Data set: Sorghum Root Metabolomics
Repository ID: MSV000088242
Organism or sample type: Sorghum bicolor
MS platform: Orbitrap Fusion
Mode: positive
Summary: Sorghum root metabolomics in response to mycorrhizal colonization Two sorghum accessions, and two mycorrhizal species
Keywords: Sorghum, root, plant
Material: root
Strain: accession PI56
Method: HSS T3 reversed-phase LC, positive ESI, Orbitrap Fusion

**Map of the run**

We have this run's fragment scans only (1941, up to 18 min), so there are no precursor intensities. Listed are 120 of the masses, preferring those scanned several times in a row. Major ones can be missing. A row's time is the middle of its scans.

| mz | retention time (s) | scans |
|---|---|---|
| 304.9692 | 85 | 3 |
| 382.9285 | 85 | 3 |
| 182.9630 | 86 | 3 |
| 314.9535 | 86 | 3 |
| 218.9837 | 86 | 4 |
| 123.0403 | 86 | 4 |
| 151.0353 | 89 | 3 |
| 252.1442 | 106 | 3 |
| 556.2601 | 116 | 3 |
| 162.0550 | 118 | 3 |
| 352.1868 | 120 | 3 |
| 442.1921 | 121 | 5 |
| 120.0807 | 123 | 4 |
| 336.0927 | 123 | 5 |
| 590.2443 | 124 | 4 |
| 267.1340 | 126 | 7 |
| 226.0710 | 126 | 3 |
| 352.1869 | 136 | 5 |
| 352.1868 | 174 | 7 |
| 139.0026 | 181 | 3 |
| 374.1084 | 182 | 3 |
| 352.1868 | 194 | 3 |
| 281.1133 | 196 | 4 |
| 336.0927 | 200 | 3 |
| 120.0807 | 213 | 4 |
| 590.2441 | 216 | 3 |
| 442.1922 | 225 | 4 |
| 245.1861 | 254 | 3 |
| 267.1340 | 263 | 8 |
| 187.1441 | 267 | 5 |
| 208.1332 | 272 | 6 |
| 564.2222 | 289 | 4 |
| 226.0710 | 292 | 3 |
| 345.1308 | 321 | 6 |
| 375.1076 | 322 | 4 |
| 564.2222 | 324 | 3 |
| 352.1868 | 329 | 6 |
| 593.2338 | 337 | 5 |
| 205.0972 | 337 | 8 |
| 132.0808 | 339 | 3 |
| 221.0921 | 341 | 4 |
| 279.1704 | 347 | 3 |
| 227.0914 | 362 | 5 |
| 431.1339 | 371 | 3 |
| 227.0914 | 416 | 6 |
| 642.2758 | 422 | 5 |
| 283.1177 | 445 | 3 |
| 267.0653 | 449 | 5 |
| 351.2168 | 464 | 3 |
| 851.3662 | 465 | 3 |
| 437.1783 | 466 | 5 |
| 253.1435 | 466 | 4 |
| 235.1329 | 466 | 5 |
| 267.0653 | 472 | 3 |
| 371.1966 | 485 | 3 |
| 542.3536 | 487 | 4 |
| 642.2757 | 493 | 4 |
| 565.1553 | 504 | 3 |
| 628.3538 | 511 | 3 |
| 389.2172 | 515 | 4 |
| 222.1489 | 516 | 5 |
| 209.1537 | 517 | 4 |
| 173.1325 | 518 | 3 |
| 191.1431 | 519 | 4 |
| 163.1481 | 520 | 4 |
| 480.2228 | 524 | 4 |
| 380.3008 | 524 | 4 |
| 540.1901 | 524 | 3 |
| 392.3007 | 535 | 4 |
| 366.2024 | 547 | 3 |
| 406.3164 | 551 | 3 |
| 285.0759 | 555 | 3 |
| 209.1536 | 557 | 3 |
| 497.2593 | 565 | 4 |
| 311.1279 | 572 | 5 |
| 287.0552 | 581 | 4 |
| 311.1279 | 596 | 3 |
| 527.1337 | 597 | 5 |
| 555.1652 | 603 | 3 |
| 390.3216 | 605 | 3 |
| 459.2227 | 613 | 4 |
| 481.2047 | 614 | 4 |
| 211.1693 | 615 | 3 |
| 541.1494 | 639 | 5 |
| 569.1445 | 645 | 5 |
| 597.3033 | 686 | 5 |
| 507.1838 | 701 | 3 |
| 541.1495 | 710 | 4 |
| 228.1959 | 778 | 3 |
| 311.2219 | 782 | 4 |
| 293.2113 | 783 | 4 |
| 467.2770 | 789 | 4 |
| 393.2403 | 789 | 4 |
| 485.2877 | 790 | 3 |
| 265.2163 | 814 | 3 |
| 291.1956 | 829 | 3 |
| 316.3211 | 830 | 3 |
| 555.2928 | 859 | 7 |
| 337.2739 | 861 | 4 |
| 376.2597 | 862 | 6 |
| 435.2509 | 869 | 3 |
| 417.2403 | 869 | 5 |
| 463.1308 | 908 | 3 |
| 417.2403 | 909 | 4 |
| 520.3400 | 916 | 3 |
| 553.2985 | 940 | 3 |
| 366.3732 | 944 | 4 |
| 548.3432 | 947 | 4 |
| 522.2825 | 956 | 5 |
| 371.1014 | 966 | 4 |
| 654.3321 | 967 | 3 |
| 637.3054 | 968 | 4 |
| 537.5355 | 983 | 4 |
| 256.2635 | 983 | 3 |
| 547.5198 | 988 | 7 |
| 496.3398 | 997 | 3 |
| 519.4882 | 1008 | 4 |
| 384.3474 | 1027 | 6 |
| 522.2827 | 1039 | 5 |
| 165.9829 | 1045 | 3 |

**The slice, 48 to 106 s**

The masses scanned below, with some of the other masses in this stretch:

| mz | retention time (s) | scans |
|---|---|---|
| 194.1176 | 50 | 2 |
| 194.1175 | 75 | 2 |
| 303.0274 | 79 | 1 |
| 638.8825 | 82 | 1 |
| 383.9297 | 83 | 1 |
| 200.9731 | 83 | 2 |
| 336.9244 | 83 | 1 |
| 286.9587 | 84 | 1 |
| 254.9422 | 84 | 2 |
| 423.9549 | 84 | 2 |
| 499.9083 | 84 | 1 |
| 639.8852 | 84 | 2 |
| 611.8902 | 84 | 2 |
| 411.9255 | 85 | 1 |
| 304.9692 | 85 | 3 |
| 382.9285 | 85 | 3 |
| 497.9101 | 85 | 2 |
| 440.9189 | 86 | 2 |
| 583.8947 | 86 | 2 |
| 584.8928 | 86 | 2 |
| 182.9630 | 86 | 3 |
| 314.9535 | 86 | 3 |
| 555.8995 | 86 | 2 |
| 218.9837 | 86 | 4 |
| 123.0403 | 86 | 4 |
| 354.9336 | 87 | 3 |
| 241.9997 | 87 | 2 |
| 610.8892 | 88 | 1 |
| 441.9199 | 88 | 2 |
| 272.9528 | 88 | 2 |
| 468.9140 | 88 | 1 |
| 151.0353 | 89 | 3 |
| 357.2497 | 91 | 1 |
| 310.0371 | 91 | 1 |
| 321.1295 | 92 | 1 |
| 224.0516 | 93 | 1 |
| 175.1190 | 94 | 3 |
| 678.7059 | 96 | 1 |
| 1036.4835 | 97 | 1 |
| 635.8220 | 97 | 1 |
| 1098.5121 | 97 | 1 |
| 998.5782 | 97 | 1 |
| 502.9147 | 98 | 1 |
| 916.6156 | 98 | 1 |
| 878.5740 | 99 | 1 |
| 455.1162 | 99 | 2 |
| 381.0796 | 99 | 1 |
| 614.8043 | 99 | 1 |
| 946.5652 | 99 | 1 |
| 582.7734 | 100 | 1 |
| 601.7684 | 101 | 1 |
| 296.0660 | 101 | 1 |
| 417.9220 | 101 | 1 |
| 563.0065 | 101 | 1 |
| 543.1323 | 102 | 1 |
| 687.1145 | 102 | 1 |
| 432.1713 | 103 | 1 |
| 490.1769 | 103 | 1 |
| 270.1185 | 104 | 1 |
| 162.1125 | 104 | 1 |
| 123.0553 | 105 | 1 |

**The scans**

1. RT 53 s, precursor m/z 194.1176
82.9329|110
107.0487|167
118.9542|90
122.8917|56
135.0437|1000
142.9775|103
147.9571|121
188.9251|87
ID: The ion is C11H16NO2+. Confidence 0.98.
Assigned peaks: m/z 135.0437 C8H7O2+; m/z 107.0487 C7H7O+

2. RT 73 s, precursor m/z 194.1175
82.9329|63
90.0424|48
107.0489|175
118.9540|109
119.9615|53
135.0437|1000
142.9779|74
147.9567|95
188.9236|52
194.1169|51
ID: The ion is C11H16NO2+. Confidence 0.99.
Assigned peaks: m/z 194.1169 C11H16NO2+ (precursor); m/z 135.0437 C8H7O2+; m/z 107.0489 C7H7O+

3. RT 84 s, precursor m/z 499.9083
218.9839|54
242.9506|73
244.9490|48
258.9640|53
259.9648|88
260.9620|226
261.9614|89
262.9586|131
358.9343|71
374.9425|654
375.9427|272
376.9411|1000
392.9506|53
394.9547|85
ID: Likely inorganic or metal-containing ion. Confidence 0.80.

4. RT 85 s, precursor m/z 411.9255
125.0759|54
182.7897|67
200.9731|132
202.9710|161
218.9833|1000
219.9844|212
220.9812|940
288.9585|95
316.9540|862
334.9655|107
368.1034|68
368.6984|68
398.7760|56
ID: Likely inorganic or metal-containing ion. Confidence 0.80.

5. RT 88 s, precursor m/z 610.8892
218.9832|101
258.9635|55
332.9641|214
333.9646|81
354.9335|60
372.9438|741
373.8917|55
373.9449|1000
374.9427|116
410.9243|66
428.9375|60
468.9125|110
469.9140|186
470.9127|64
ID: Likely inorganic or metal-containing ion. Confidence 0.80.

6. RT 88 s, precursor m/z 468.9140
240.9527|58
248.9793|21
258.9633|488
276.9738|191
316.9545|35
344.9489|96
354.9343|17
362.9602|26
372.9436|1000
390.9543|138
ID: Likely inorganic or metal-containing ion. Confidence 0.80.

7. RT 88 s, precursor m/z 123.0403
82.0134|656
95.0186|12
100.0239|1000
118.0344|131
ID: Probably not a sample metabolite as such: magnesium adduct ion, MgC4H7N2O+. Confidence 0.86.

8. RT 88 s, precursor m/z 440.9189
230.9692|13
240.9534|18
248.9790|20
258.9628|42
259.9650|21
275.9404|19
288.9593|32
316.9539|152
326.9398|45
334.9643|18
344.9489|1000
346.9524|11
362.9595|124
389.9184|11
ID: Likely inorganic or metal-containing ion. Confidence 0.80.

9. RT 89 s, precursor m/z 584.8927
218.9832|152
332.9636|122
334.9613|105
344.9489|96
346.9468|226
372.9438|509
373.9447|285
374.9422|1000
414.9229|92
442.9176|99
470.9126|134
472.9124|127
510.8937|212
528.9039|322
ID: Likely inorganic or metal-containing ion. Confidence 0.80.

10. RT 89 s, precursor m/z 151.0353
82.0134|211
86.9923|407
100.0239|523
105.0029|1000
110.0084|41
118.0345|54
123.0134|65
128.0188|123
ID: Probably not a sample metabolite as such: magnesium adduct ion, MgC5H7N2O2+. Confidence 0.59.

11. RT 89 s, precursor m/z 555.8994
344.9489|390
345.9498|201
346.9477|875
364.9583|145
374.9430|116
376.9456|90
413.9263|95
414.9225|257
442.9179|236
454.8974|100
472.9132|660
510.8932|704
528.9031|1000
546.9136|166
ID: Likely inorganic or metal-containing ion. Confidence 0.80.

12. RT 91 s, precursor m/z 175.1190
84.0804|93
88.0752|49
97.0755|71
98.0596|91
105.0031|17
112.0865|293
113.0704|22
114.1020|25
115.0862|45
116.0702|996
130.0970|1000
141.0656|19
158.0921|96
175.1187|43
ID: C6H14N4O2, seen as [M+H]+; assigned to Arginine, NC(N)=NCCCC(N)C(=O)O. Confidence 0.91. Likely class: Carboxylic acids and derivatives.
Candidates for C6H14N4O2 [M+H]+, with the chance of each: Arginine, NC(N)=NCCCC(N)C(=O)O (0.91); other (0.09)
Assigned peaks: m/z 175.1187 C6H15N4O2+ (precursor); m/z 158.0921 C6H12N3O2+; m/z 130.0970 C5H12N3O+; m/z 116.0702 C5H10NO2+; m/z 115.0862 C5H11N2O+; m/z 112.0865 C5H10N3+; m/z 98.0596 C5H8NO+; m/z 97.0755 C5H9N2+; m/z 88.0752 C4H10NO+; m/z 84.0804 C5H10N+

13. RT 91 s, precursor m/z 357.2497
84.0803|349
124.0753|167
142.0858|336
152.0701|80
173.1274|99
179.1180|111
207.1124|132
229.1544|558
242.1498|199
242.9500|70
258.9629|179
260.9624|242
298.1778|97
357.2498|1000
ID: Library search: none. Formula candidates: C17H33N4O4+ 0.35. Small ions: 173.1274 C8H17N2O2+, 152.0701 C8H10NO2+, 142.0858 C7H12NO2+, 124.0753 C7H10NO+, 84.0803 C5H10N+. Possible markers: 84.0803 (lysine or pipecolate immonium).

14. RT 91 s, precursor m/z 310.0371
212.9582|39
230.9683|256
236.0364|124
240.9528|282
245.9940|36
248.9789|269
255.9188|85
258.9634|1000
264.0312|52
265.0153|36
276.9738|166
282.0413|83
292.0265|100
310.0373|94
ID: Likely inorganic or metal-containing ion. Confidence 0.80.

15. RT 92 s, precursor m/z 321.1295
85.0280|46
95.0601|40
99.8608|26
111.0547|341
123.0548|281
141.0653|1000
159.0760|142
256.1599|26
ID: Ion C12H21N2O8+, likely [M+H]+ of C12H20N2O8; structure open. Confidence 0.98.
Assigned peaks: m/z 159.0760 C6H11N2O3+; m/z 141.0653 C6H9N2O2+; m/z 123.0548 C6H7N2O+; m/z 111.0547 C5H7N2O+; m/z 85.0280 C4H5O2+

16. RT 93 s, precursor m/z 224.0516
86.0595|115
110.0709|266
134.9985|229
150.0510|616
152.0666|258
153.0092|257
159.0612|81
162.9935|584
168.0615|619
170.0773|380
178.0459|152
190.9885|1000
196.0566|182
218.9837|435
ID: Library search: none. No confident formula. Mass differences fit CO to 196.0566, CH2O2 to 178.0459, C2H2O3 to 150.0510. Small ions: 86.0595 C4H8NO+.

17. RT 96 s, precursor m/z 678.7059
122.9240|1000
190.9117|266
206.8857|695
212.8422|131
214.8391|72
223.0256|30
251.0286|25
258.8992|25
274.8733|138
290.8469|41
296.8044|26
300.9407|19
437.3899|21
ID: Likely inorganic or metal-containing ion. Confidence 0.80.

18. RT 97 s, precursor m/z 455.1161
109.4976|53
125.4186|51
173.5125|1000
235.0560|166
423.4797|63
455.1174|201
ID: Tentative composition C18H24NaO12+. This scan alone may not settle the call. Much of the strong signal is not assigned to this ion.

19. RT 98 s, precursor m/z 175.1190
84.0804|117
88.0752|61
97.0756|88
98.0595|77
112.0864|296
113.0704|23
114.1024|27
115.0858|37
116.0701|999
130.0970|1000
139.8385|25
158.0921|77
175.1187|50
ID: C6H14N4O2, seen as [M+H]+; assigned to Arginine, NC(N)=NCCCC(N)C(=O)O. Confidence 0.91. Likely class: Carboxylic acids and derivatives.
Candidates for C6H14N4O2 [M+H]+, with the chance of each: Arginine, NC(N)=NCCCC(N)C(=O)O (0.91); other (0.09)
Assigned peaks: m/z 175.1187 C6H15N4O2+ (precursor); m/z 158.0921 C6H12N3O2+; m/z 130.0970 C5H12N3O+; m/z 116.0701 C5H10NO2+; m/z 112.0864 C5H10N3+; m/z 98.0595 C5H8NO+; m/z 97.0756 C5H9N2+; m/z 88.0752 C4H10NO+; m/z 84.0804 C5H10N+

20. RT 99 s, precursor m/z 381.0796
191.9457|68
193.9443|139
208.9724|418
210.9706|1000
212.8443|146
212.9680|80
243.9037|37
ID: Likely inorganic or metal-containing ion. Confidence 0.80.

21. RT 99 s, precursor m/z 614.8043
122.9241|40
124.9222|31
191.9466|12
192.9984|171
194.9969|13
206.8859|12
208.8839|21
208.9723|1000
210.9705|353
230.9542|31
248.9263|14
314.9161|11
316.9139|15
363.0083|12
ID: Likely inorganic or metal-containing ion. Confidence 0.65.

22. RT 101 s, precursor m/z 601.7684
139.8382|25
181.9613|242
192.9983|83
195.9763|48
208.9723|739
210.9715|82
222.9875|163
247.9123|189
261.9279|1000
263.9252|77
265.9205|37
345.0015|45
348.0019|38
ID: Likely inorganic or metal-containing ion. Confidence 0.80.

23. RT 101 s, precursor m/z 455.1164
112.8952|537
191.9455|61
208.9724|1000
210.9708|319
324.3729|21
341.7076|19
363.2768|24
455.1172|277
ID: Tentative composition C18H24NaO12+. This scan alone may not settle the call. Much of the strong signal is not assigned to this ion.

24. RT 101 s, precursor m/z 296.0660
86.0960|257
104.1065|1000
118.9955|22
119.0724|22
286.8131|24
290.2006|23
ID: Tentatively Glycero-3-phosphocholine, C[N+](C)(C)CCOP(=O)([O-])OCC(O)CO (C8H20NO6P, [M+K]+). Confidence 0.62.
Candidates for C8H20NO6P [M+K]+, with the chance of each: Glycero-3-phosphocholine, C[N+](C)(C)CCOP(=O)([O-])OCC(O)CO (0.62); other (0.38)
Assigned peaks: m/z 104.1065 C5H14NO+; m/z 86.0960 C5H12N+

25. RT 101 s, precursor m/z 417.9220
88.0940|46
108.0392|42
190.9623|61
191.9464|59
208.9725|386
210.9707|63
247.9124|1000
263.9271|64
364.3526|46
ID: Likely inorganic or metal-containing ion. Confidence 0.65.

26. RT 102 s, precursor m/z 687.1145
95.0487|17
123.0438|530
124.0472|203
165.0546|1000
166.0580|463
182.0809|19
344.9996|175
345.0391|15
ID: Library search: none. Formula candidates: C32H29Cl2N2O11+ 0.11. Small ions: 123.0438 C7H7O2+.

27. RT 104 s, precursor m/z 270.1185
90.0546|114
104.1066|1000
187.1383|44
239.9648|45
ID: Tentative composition C9H20NO8+. This ion alone may not settle the call. Confidence 0.71.
Assigned peaks: m/z 104.1066 C5H14NO+; m/z 90.0546 C3H8NO2+

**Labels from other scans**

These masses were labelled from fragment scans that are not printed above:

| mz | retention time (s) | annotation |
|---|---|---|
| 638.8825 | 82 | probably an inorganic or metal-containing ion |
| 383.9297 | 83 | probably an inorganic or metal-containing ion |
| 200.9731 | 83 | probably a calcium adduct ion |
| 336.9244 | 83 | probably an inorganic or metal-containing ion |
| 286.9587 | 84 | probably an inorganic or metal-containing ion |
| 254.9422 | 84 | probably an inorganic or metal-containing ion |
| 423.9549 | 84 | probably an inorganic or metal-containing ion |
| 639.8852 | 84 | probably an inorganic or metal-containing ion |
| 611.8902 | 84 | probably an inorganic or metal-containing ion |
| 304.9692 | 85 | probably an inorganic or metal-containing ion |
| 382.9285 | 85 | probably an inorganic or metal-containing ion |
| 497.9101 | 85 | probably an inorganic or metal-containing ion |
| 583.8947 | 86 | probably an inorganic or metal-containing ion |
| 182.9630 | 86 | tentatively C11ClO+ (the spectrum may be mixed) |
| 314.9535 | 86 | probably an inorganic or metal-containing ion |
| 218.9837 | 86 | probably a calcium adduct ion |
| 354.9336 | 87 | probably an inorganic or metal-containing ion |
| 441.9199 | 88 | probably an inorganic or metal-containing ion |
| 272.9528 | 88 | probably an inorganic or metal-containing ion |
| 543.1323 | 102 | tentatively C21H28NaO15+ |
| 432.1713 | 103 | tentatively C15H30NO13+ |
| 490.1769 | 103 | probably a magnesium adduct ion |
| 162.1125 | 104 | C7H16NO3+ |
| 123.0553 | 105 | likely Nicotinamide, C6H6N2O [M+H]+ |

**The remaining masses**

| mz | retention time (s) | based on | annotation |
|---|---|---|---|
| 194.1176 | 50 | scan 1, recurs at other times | C11H16NO2+ (perhaps background, or a peak's tail) |
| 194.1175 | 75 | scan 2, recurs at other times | C11H16NO2+ (perhaps background, or a peak's tail) |
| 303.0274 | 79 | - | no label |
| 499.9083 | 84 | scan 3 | probably an inorganic or metal-containing ion |
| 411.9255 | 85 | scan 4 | probably an inorganic or metal-containing ion |
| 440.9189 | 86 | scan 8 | probably an inorganic or metal-containing ion |
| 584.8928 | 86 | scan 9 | probably an inorganic or metal-containing ion |
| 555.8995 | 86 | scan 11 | probably an inorganic or metal-containing ion |
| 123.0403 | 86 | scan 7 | probably a magnesium adduct ion |
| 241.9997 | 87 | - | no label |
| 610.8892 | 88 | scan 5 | probably an inorganic or metal-containing ion |
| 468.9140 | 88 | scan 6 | probably an inorganic or metal-containing ion |
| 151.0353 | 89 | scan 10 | probably a magnesium adduct ion |
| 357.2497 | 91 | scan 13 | no label |
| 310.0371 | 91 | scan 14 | probably an inorganic or metal-containing ion |
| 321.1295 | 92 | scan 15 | probably C12H20N2O8 [M+H]+ |
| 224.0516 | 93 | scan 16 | no label |
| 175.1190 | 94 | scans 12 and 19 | Arginine, C6H14N4O2 [M+H]+ |
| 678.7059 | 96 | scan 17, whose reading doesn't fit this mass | no label |
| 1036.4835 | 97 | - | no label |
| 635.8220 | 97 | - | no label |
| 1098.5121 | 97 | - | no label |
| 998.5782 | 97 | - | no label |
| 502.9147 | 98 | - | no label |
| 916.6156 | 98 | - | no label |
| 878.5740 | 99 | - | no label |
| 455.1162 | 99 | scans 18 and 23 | tentatively C18H24NaO12+ (the spectrum may be mixed) |
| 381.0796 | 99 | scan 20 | probably an inorganic or metal-containing ion |
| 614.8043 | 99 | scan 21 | probably an inorganic or metal-containing ion |
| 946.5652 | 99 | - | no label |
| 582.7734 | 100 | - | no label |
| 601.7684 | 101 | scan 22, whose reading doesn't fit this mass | no label |
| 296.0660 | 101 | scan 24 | tentatively Glycero-3-phosphocholine, C8H20NO6P [M+K]+ |
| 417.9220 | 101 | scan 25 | probably an inorganic or metal-containing ion |
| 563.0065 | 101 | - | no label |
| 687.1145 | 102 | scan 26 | no label |
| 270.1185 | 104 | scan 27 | tentatively C9H20NO8+ |